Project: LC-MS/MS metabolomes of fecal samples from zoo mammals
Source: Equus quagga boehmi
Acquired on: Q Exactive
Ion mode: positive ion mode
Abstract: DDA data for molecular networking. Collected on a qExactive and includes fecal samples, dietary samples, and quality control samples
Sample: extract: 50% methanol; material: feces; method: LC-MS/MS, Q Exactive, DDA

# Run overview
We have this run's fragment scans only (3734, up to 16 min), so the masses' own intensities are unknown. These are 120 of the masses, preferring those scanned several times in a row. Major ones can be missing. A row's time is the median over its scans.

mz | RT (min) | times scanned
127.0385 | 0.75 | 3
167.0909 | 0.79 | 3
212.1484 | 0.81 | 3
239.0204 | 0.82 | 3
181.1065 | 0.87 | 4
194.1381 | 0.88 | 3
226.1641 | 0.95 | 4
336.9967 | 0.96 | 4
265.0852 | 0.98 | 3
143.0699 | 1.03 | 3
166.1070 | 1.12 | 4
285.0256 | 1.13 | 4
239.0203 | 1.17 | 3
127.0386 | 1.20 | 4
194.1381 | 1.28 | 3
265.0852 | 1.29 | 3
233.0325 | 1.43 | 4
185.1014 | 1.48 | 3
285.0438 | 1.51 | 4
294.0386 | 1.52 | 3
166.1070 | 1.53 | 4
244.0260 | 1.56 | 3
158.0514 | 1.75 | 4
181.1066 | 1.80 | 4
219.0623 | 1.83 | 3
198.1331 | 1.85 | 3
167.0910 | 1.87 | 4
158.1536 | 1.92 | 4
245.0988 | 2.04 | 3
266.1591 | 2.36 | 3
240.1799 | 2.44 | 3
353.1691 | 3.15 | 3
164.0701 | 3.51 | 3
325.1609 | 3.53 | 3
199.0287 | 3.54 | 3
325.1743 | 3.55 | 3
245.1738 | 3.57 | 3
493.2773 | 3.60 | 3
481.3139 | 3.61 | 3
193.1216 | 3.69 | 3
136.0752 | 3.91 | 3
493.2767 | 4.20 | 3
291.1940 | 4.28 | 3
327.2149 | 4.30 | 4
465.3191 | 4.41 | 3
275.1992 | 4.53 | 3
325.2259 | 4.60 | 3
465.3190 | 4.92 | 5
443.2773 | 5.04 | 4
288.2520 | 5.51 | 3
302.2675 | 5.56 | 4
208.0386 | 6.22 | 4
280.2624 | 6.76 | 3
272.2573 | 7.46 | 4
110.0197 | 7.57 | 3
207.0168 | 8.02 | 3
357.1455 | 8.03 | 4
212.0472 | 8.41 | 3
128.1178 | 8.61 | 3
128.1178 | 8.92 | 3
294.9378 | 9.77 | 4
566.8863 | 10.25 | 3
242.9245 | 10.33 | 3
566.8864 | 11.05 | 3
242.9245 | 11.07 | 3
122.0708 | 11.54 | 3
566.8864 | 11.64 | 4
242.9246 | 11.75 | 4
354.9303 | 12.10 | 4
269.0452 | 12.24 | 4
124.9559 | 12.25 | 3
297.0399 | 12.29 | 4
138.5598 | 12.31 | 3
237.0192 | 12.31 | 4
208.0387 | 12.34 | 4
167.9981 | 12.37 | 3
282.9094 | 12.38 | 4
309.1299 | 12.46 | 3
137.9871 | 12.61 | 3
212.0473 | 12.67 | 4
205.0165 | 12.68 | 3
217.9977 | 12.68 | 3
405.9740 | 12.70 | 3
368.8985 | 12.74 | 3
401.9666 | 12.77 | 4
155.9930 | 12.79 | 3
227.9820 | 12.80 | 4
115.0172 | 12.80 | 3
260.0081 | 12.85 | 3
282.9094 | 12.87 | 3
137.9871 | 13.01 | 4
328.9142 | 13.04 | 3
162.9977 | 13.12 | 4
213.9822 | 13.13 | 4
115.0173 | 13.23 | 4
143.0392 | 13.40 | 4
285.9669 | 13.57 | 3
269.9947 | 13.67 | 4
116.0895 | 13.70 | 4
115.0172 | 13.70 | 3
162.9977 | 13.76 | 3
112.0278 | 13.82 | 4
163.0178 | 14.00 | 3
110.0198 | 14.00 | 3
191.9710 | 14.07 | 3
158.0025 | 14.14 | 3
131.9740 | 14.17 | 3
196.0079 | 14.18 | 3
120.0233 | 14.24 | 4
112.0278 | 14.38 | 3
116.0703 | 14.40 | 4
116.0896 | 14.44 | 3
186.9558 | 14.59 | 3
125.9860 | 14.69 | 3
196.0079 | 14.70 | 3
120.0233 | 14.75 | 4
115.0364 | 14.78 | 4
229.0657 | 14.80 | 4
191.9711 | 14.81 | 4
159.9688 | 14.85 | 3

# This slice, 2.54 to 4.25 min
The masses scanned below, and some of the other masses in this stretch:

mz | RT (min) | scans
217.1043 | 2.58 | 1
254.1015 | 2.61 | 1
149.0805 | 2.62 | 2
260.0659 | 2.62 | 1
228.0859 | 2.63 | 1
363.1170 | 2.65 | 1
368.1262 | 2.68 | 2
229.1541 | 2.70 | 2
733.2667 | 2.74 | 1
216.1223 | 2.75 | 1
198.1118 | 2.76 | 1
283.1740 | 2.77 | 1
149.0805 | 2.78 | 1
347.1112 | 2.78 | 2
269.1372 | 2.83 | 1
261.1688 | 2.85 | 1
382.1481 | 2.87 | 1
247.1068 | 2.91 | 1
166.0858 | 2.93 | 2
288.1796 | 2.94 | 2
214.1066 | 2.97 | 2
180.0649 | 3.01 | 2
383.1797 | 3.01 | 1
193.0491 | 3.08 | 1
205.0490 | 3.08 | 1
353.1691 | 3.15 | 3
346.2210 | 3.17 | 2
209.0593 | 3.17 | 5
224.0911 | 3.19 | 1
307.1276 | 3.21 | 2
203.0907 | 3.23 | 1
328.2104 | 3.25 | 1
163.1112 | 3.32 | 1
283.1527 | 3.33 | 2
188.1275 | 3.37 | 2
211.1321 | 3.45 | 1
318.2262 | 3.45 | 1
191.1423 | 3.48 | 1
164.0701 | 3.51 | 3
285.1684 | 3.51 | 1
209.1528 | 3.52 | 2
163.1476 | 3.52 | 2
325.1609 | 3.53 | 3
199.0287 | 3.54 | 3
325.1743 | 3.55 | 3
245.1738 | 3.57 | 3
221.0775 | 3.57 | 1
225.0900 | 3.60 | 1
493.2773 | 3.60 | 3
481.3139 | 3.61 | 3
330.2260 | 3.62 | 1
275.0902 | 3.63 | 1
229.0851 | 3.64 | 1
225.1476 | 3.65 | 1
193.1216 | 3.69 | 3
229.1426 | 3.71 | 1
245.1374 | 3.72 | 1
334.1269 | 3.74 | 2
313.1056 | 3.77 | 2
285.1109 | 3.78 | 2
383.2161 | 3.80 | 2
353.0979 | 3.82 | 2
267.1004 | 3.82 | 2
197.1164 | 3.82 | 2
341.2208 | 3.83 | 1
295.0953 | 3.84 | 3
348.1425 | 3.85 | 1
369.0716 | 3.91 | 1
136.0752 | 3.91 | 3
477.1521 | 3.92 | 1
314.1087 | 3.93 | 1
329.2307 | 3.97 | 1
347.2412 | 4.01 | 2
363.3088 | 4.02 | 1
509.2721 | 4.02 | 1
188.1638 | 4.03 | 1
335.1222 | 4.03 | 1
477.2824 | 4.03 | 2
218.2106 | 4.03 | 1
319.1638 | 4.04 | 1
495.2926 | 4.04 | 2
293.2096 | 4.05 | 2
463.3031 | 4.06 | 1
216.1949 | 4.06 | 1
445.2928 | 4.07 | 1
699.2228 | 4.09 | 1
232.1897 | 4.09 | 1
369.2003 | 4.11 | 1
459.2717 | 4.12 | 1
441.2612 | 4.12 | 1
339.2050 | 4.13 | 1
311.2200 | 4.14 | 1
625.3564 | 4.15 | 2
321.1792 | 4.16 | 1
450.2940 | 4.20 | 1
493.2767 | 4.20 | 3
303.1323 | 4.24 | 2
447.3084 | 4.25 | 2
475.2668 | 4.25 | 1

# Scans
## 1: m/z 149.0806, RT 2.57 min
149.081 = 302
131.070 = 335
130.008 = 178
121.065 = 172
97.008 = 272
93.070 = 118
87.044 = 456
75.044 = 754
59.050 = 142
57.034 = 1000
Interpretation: Ion formula C6H13O4+; adduct and structure open.
Peak assignments: 57.034 C3H5O+ (C3H8O3 lost); 59.050 C3H7O+ (C3H6O3 lost); 75.044 C3H7O2+ (C3H6O2 lost); 87.044 C4H7O2+ (C2H6O2 lost); 131.070 C6H11O3+ (H2O lost); 149.081 precursor

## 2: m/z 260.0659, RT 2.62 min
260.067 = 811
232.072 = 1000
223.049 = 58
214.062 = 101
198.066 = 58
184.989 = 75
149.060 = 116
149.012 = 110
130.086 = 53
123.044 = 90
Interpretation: Best ion formula, uncertain: C12H10N3O4+.
Peak assignments: 123.044 C7H7O2+; 149.060 C9H9O2+; 198.066 C11H8N3O+ (CH2O3 lost); 214.062 C11H8N3O2+ (CH2O2 lost); 232.072 C11H10N3O3+ (CO lost); 260.067 precursor

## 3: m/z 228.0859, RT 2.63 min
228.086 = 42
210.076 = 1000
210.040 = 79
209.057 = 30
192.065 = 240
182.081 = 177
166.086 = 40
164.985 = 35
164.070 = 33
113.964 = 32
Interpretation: Likely formula C10H13NO5 ([M+H]+, ion C10H14NO5+).
Peak assignments: 166.086 C9H12NO2+ (CH2O3 lost); 182.081 C9H12NO3+ (CH2O2 lost); 192.065 C10H10NO3+ (2 H2O lost); 210.076 C10H12NO4+ (H2O lost); 228.086 precursor

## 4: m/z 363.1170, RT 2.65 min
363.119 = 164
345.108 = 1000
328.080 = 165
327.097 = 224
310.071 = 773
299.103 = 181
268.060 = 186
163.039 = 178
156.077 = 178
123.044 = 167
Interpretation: Ion formula C17H19N2O7+; adduct and structure open.
Peak assignments: 123.044 C7H7O2+; 163.039 C9H7O3+; 268.060 C15H10NO4+; 299.103 C16H15N2O4+ (CH2O2 + H2O lost); 310.071 C17H12NO5+ (2 H2O + NH3 lost); 327.097 C17H15N2O5+ (2 H2O lost); 345.108 C17H17N2O6+ (H2O lost); 363.119 precursor

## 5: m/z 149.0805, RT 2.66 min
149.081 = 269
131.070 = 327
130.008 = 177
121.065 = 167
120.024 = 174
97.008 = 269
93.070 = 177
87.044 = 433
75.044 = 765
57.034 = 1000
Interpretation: Ion formula C6H13O4+; adduct and structure open.
Peak assignments: 57.034 C3H5O+ (C3H8O3 lost); 75.044 C3H7O2+ (C3H6O2 lost); 87.044 C4H7O2+ (C2H6O2 lost); 131.070 C6H11O3+ (H2O lost); 149.081 precursor

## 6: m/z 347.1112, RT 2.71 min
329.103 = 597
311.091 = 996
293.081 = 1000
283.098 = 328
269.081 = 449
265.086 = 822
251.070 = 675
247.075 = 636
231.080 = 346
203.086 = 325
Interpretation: Level 4: C18H18O7 | [M+H]+.
Peak assignments: 203.086 C16H11+; 231.080 C17H11O+; 247.075 C17H11O2+; 251.070 C16H11O3+; 265.086 C17H13O3+; 269.081 C16H13O4+ (C2H6O3 lost); 293.081 C18H13O4+ (3 H2O lost); 311.091 C18H15O5+ (2 H2O lost)

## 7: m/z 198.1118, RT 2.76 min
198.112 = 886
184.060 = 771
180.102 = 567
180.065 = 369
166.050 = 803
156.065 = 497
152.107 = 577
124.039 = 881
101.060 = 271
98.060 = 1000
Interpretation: Ion formula C10H16NO3+; adduct and structure open.
Peak assignments: 98.060 C5H8NO+; 101.060 C5H9O2+ (C5H7NO lost); 124.039 C6H6NO2+ (C4H10O lost); 152.107 C9H14NO+ (CH2O2 lost); 156.065 C7H10NO3+ (C3H6 lost); 180.102 C10H14NO2+ (H2O lost); 198.112 precursor

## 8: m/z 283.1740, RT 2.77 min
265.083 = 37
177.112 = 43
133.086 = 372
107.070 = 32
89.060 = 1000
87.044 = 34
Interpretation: Ion formula C12H27O7+; adduct and structure open. Class: Organooxygen compounds.
Peak assignments: 89.060 C4H9O2+; 133.086 C6H13O3+; 177.112 C8H17O4+

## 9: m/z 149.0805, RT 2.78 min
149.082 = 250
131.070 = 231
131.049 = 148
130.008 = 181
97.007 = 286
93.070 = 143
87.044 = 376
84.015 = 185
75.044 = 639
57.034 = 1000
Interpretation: Ion formula C6H13O4+; adduct and structure open.
Peak assignments: 57.034 C3H5O+ (C3H8O3 lost); 75.044 C3H7O2+ (C3H6O2 lost); 87.044 C4H7O2+ (C2H6O2 lost); 131.070 C6H11O3+ (H2O lost); 149.082 precursor

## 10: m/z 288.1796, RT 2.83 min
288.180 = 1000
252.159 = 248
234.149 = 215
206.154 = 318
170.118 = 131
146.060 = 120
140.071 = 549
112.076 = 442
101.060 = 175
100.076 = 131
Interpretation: Likely formula C14H25NO5 ([M+H]+, ion C14H26NO5+).
Peak assignments: 100.076 C5H10NO+; 101.060 C5H9O2+; 112.076 C6H10NO+; 140.071 C7H10NO2+; 146.060 C9H8NO+; 170.118 C9H16NO2+; 206.154 C13H20NO+; 234.149 C14H20NO2+ (3 H2O lost); 252.159 C14H22NO3+ (2 H2O lost); 288.180 precursor

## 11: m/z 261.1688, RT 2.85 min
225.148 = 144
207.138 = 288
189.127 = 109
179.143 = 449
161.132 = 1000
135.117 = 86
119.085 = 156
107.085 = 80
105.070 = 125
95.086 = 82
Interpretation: Likely formula C13H24O5 ([M+H]+, ion C13H25O5+).
Peak assignments: 95.086 C7H11+; 105.070 C8H9+; 107.085 C8H11+; 119.085 C9H11+; 135.117 C10H15+; 161.132 C12H17+; 179.143 C12H19O+; 189.127 C13H17O+; 207.138 C13H19O2+ (3 H2O lost); 225.148 C13H21O3+ (2 H2O lost)

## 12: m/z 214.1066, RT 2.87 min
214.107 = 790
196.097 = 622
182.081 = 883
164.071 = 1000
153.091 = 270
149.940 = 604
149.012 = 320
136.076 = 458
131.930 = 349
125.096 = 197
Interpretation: Likely formula C10H15NO4 ([M+H]+, ion C10H16NO4+).
Peak assignments: 125.096 C8H13O+ (C2H3NO3 lost); 136.076 C8H10NO+ (C2H6O3 lost); 153.091 C9H13O2+ (CH3NO2 lost); 164.071 C9H10NO2+; 182.081 C9H12NO3+ (CH4O lost); 196.097 C10H14NO3+ (H2O lost); 214.107 precursor

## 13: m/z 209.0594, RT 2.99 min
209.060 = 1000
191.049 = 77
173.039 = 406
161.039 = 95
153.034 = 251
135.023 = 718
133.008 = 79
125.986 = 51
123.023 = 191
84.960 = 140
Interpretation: Precursor ion composition C14H9O2+; no structure assigned.

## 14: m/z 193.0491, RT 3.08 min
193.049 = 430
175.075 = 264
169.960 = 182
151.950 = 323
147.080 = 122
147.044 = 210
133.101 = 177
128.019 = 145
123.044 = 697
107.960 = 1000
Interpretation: Best ion formula, uncertain: C10H9O4+. Some main peaks are unassigned, so the spectrum may be mixed.

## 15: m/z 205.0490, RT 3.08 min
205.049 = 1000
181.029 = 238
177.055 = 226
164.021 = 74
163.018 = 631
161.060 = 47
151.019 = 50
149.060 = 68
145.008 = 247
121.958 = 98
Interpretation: Best ion formula, uncertain: C11H9O4+.

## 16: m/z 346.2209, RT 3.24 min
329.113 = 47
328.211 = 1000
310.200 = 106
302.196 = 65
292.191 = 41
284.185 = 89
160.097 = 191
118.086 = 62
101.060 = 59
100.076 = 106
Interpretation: Likely formula C17H31NO6 ([M+H]+, ion C17H32NO6+).
Peak assignments: 100.076 C5H10NO+; 101.060 C5H9O2+; 118.086 C5H12NO2+; 160.097 C7H14NO3+; 284.185 C15H26NO4+ (C2H6O2 lost); 292.191 C17H26NO3+ (3 H2O lost); 302.196 C15H28NO5+ (C2H4O lost); 328.211 C17H30NO5+ (H2O lost)

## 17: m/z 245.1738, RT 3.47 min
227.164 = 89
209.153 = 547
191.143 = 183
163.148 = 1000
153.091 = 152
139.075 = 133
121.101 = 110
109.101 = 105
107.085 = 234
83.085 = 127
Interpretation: Level 3: related to the [M+H]+ ion of 3-hydroxylauric acid, CCCCCCCCCC(O)CC(=O)O, with +CO (+27.9949 Da). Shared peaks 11, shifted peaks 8. Likely C13H24O4, observed as [M+H]+. The link is tentative.
Peak assignments: 83.085 C6H11+; 107.085 C8H11+; 109.101 C8H13+; 121.101 C9H13+; 163.148 C12H19+; 191.143 C13H19O+ (3 H2O lost); 209.153 C13H21O2+ (2 H2O lost); 227.164 C13H23O3+ (H2O lost)

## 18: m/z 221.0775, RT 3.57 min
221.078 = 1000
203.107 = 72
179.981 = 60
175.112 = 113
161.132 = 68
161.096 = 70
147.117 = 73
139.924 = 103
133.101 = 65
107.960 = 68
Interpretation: Best ion formula, uncertain: C10H14NaO4+. A better scan would help confirm this.

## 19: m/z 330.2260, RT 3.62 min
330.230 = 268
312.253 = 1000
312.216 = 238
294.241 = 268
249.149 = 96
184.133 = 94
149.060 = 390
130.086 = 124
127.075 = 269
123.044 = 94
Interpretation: Best ion formula, uncertain: C17H32NO5+.

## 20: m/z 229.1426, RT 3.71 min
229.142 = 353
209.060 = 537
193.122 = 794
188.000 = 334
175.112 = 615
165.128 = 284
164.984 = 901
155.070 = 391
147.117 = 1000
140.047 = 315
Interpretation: Likely the lipid FA 12:2;O2 (C12H20O4, [M+H]+).
Peak assignments: 140.047 C7H8O3+•; 147.117 C11H15+; 155.070 C8H11O3+ (C4H10O lost); 165.128 C11H17O+ (CH2O2 + H2O lost); 175.112 C12H15O+ (3 H2O lost); 193.122 C12H17O2+ (2 H2O lost); 229.142 precursor

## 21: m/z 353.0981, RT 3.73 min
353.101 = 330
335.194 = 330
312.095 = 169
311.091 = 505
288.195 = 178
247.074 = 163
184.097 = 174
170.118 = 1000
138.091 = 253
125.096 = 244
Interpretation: Best ion formula, uncertain: C18H18NaO6+.

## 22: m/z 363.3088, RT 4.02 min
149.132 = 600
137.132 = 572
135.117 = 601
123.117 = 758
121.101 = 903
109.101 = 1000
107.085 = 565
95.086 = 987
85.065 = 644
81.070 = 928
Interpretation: Likely formula C20H42O5 ([M+H]+, ion C20H43O5+).
Peak assignments: 81.070 C6H9+; 85.065 C5H9O+; 95.086 C7H11+; 107.085 C8H11+; 109.101 C8H13+; 121.101 C9H13+; 123.117 C9H15+; 135.117 C10H15+; 137.132 C10H17+; 149.132 C11H17+

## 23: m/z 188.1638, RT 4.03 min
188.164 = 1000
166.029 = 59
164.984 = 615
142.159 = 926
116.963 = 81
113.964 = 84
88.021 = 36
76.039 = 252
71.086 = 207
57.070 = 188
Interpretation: Likely formula C10H21NO2 ([M+H]+, ion C10H22NO2+). Class: Carboxylic acids and derivatives.
Peak assignments: 57.070 C4H9+; 71.086 C5H11+; 76.039 C2H6NO2+; 142.159 C9H20N+ (CH2O2 lost); 188.164 precursor
Candidates for C10H21NO2 [M+H]+, with the chance of each: 2-(octylamino)acetic acid, CCCCCCCCNCC(=O)O 0.24; none of these 0.76

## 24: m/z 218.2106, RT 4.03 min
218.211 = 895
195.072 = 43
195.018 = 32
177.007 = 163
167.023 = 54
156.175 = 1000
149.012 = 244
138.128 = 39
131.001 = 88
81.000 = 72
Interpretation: Likely formula C12H27NO2 ([M+H]+, ion C12H28NO2+). Class: Organonitrogen compounds.
Peak assignments: 156.175 C10H22N+ (C2H6O2 lost); 218.211 precursor
Candidates for C12H27NO2 [M+H]+, with the chance of each: 2-[2-(octylamino)ethoxy]ethanol, CCCCCCCCNCCOCCO 0.29; none of these 0.71

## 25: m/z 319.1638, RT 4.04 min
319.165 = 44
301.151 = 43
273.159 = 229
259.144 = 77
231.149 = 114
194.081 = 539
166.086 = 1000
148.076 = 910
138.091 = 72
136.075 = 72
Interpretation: Likely formula C17H22N2O4 ([M+H]+, ion C17H23N2O4+).
Peak assignments: 136.075 C8H10NO+; 138.091 C8H12NO+; 148.076 C9H10NO+; 166.086 C9H12NO2+; 194.081 C10H12NO3+; 231.149 C14H19N2O+ (C3H4O3 lost); 259.144 C15H19N2O2+ (C2H4O2 lost); 273.159 C16H21N2O2+ (CH2O2 lost); 319.165 precursor

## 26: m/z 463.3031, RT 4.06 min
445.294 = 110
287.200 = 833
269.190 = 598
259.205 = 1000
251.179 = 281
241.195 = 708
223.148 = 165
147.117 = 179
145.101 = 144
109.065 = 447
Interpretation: Ion formula C27H43O6+; adduct and structure open.
Peak assignments: 109.065 C7H9O+; 145.101 C11H13+; 147.117 C11H15+; 223.148 C17H19+; 241.195 C18H25+; 251.179 C19H23+; 259.205 C18H27O+; 269.190 C19H25O+; 287.200 C19H27O2+; 445.294 C27H41O5+ (H2O lost)

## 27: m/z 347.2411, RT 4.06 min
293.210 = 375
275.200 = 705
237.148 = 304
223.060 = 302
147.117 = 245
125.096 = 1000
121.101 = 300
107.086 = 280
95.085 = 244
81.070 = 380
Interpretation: Likely formula C18H34O6 ([M+H]+, ion C18H35O6+).
Peak assignments: 81.070 C6H9+; 95.085 C7H11+; 107.086 C8H11+; 121.101 C9H13+; 125.096 C8H13O+; 147.117 C11H15+; 275.200 C18H27O2+; 293.210 C18H29O3+ (3 H2O lost)

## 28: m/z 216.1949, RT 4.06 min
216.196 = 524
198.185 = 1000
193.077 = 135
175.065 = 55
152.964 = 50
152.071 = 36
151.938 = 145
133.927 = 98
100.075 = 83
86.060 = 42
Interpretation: Likely formula C12H25NO2 ([M+H]+, ion C12H26NO2+).
Peak assignments: 86.060 C4H8NO+; 100.075 C5H10NO+; 198.185 C12H24NO+ (H2O lost); 216.196 precursor

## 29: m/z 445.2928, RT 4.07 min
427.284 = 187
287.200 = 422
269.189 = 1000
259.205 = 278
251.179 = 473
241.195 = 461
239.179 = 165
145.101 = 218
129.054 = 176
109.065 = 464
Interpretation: Ion formula C27H41O5+; adduct and structure open. Class: Steroids and steroid derivatives.
Peak assignments: 109.065 C7H9O+; 129.054 C6H9O3+; 145.101 C11H13+; 239.179 C18H23+; 241.195 C18H25+; 251.179 C19H23+; 259.205 C18H27O+; 269.189 C19H25O+; 287.200 C19H27O2+; 427.284 C27H39O4+ (H2O lost)

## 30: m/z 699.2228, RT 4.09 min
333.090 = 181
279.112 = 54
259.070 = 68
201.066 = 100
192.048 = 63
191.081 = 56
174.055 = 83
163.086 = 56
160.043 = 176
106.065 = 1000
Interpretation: Ion formula C32H39N6O8S2+; adduct and structure open. Class: Peptidomimetics.
Peak assignments: 106.065 C7H8N+; 160.043 C6H10NO2S+; 163.086 C9H11N2O+; 174.055 C10H8NO2+; 191.081 C10H11N2O2+; 192.048 C10H10NOS+

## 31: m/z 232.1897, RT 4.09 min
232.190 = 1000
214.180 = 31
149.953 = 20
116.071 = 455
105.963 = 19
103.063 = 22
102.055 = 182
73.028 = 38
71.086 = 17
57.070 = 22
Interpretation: Likely formula C12H25NO3 ([M+H]+, ion C12H26NO3+).
Peak assignments: 57.070 C4H9+; 73.028 C3H5O2+; 102.055 C4H8NO2+; 116.071 C5H10NO2+; 214.180 C12H24NO2+ (H2O lost); 232.190 precursor

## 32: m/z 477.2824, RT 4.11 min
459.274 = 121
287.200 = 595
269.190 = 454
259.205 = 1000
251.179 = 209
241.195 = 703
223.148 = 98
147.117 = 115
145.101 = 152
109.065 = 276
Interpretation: Best ion formula, uncertain: C27H41O7+.
Peak assignments: 109.065 C7H9O+; 145.101 C11H13+; 147.117 C11H15+; 223.148 C17H19+; 241.195 C18H25+; 251.179 C19H23+; 259.205 C18H27O+; 269.190 C19H25O+; 287.200 C19H27O2+; 459.274 C27H39O6+ (H2O lost)

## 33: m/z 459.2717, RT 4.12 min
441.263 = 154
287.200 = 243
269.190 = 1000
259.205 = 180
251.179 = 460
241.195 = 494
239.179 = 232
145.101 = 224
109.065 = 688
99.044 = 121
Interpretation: Ion formula C27H39O6+; adduct and structure open.
Peak assignments: 99.044 C5H7O2+; 109.065 C7H9O+; 145.101 C11H13+; 239.179 C18H23+; 241.195 C18H25+; 251.179 C19H23+; 259.205 C18H27O+; 269.190 C19H25O+; 287.200 C19H27O2+; 441.263 C27H37O5+ (H2O lost)

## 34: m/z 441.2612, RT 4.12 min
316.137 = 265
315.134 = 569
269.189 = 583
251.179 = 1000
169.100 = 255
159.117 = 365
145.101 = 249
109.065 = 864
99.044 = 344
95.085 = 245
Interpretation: Best ion formula, uncertain: C27H37O5+.
Peak assignments: 95.085 C7H11+; 99.044 C5H7O2+; 109.065 C7H9O+; 145.101 C11H13+; 159.117 C12H15+; 169.100 C13H13+; 251.179 C19H23+; 269.189 C19H25O+

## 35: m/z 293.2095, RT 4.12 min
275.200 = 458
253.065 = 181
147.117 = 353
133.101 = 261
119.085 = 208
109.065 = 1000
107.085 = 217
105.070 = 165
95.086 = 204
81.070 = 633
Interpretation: Ion formula C18H29O3+; adduct and structure open. Class: Fatty Acyls.
Peak assignments: 81.070 C6H9+; 95.086 C7H11+; 105.070 C8H9+; 107.085 C8H11+; 109.065 C7H9O+; 119.085 C9H11+; 133.101 C10H13+; 147.117 C11H15+; 275.200 C18H27O2+ (H2O lost)

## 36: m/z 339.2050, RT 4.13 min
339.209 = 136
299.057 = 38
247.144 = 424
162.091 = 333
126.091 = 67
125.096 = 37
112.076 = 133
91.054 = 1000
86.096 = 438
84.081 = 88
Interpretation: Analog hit: Denatonium | CC[N+](CC)(CC(=O)Nc1c(C)cccc1C)Cc1ccccc1 | [M]+ | delta +13.9793 | +O -H2. 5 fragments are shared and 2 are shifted. Ion formula C21H27N2O2+. Probably CH2 oxidized to a carbonyl; the site is not known. The formula is firmer than the structure.
Peak assignments: 84.081 C5H10N+; 86.096 C5H12N+; 91.054 C7H7+; 112.076 C6H10NO+; 162.091 C10H12NO+; 247.144 C14H19N2O2+ (C7H8 lost); 339.209 precursor

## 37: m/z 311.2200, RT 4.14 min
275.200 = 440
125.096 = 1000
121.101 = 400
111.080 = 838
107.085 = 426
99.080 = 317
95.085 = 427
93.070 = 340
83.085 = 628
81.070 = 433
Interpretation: Ion formula C18H31O4+; adduct and structure open.
Peak assignments: 81.070 C6H9+; 83.085 C6H11+; 93.070 C7H9+; 95.085 C7H11+; 99.080 C6H11O+; 107.085 C8H11+; 111.080 C7H11O+; 121.101 C9H13+; 125.096 C8H13O+; 275.200 C18H27O2+ (2 H2O lost)

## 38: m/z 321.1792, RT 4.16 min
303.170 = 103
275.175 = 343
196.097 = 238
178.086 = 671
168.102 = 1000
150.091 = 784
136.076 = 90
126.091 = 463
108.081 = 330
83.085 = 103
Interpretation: Likely formula C17H24N2O4 ([M+H]+, ion C17H25N2O4+).
Peak assignments: 83.085 C6H11+; 108.081 C7H10N+; 126.091 C7H12NO+; 136.076 C8H10NO+; 150.091 C9H12NO+; 168.102 C9H14NO2+; 178.086 C10H12NO2+; 196.097 C10H14NO3+; 275.175 C16H23N2O2+ (CH2O2 lost); 303.170 C17H23N2O3+ (H2O lost)

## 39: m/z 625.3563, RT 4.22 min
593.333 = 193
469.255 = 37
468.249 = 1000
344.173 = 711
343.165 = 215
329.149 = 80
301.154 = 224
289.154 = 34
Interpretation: Likely formula C34H48N4O7 ([M+H]+, ion C34H49N4O7+). Class: Tetrapyrroles and derivatives.
Peak assignments: 301.154 C17H21N2O3+; 329.149 C18H21N2O4+; 343.165 C19H23N2O4+; 344.173 C19H24N2O4+•; 468.249 C26H34N3O5+; 593.333 C33H45N4O6+ (CH4O lost)

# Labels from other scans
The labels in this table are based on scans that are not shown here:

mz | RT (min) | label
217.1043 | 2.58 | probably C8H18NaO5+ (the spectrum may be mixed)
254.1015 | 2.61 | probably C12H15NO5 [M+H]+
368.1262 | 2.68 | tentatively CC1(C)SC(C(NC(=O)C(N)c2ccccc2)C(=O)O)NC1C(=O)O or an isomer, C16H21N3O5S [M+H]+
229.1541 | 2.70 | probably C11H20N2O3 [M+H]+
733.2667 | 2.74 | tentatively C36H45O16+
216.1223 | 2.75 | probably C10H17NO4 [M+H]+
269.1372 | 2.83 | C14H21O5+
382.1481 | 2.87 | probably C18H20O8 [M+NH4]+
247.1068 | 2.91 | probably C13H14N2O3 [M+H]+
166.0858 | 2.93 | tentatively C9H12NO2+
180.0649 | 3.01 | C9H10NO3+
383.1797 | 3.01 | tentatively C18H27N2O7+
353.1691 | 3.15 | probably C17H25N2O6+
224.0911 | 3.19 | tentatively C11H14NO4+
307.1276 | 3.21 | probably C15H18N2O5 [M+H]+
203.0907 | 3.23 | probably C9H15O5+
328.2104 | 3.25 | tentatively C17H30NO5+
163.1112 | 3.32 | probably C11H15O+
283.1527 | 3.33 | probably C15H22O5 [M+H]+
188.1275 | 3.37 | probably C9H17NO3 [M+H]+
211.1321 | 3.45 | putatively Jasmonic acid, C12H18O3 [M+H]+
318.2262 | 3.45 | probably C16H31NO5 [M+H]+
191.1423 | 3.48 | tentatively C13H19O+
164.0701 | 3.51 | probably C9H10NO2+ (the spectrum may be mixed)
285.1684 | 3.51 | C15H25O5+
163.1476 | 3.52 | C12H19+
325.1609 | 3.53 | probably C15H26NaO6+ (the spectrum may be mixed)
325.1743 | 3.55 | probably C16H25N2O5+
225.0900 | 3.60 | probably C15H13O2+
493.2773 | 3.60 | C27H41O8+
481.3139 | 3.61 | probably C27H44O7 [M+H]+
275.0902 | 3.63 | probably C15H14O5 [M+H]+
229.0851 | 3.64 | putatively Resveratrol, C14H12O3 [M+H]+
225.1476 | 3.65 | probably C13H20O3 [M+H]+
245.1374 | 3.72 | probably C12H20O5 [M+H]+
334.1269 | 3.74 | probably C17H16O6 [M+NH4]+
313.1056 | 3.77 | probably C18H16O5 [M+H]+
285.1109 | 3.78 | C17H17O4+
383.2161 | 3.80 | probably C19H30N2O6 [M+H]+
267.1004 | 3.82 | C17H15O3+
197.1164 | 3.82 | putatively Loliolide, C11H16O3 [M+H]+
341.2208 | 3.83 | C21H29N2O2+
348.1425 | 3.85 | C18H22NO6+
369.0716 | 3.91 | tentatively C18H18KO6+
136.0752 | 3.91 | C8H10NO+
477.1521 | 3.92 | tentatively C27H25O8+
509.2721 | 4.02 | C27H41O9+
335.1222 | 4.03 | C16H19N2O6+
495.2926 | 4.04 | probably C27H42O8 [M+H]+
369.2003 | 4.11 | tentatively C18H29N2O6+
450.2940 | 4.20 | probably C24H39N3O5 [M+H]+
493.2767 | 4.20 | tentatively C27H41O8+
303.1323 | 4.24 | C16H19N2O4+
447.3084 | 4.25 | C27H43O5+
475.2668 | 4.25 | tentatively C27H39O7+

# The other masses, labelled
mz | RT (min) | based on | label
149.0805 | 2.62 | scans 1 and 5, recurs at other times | C6H13O4+ (perhaps background, or a peak's tail)
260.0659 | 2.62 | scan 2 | tentatively C12H10N3O4+
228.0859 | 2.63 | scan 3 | probably C10H13NO5 [M+H]+
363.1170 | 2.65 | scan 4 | C17H19N2O7+
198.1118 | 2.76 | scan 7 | C10H16NO3+
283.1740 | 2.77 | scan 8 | C12H27O7+
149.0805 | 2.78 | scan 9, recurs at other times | C6H13O4+ (perhaps background, or a peak's tail)
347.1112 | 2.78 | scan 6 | probably C18H18O7 [M+H]+
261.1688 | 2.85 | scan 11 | probably C13H24O5 [M+H]+
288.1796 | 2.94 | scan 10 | probably C14H25NO5 [M+H]+
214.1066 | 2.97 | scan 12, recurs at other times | probably C10H15NO4 [M+H]+ (perhaps background, or a peak's tail)
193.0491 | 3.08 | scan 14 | tentatively C10H9O4+ (the spectrum may be mixed)
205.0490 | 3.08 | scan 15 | tentatively C11H9O4+
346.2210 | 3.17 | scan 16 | probably C17H31NO6 [M+H]+
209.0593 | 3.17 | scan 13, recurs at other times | C14H9O2+ (perhaps background, or a peak's tail)
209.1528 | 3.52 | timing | probably [M+H-2H2O]+ of the molecule that gives 245.1738 (C13H24O4)
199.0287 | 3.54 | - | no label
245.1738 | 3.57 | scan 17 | probably C13H24O4 [M+H]+
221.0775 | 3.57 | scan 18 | tentatively C10H14NaO4+
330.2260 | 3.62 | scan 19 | tentatively C17H32NO5+
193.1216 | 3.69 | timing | probably [M+H-2H2O]+ of the molecule that gives 229.1426 (likely FA 12:2;O2)
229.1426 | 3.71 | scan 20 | likely FA 12:2;O2, C12H20O4 [M+H]+
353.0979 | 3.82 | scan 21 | tentatively C18H18NaO6+
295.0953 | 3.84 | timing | probably [M+H-H2O]+ of the molecule that gives 313.1056 (C18H16O5)
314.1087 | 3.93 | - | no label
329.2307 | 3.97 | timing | probably [M+H-H2O]+ of the molecule that gives 347.2412 (C18H34O6)
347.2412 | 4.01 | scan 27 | probably C18H34O6 [M+H]+
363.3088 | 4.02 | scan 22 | probably C20H42O5 [M+H]+
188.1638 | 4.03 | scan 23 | probably C10H21NO2 [M+H]+
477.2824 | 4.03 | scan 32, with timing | probably [M+H-H2O]+ of the molecule that gives 495.2926 (C27H42O8)
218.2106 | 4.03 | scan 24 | probably C12H27NO2 [M+H]+
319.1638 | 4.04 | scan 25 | probably C17H22N2O4 [M+H]+
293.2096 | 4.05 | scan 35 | C18H29O3+
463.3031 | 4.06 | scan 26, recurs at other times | C27H43O6+ (perhaps background, or a peak's tail)
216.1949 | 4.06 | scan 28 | probably C12H25NO2 [M+H]+
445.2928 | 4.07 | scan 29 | C27H41O5+
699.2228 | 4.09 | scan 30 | C32H39N6O8S2+
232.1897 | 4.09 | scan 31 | probably C12H25NO3 [M+H]+
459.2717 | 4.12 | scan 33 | C27H39O6+
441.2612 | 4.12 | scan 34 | tentatively C27H37O5+
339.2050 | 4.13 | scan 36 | C21H27N2O2+
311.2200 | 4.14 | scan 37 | C18H31O4+
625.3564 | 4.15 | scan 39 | probably C34H48N4O7 [M+H]+
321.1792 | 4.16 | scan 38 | probably C17H24N2O4 [M+H]+

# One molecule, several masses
- At 3.57 min, 2 masses probably come from one molecule, C13H24O4: 245.1738 [M+H]+ and 209.1528 [M+H-2H2O]+.
- At 3.71 min, 2 masses probably come from one molecule, likely FA 12:2;O2 (C12H20O4): 229.1426 [M+H]+ and 193.1216 [M+H-2H2O]+.
- At 3.77 min, 2 masses probably come from one molecule, C18H16O5: 313.1056 [M+H]+ and 295.0953 [M+H-H2O]+.
- At 4.01 min, 2 masses probably come from one molecule, C18H34O6: 347.2412 [M+H]+ and 329.2307 [M+H-H2O]+.
- At 4.04 min, 2 masses probably come from one molecule, C27H42O8: 495.2926 [M+H]+ and 477.2824 [M+H-H2O]+.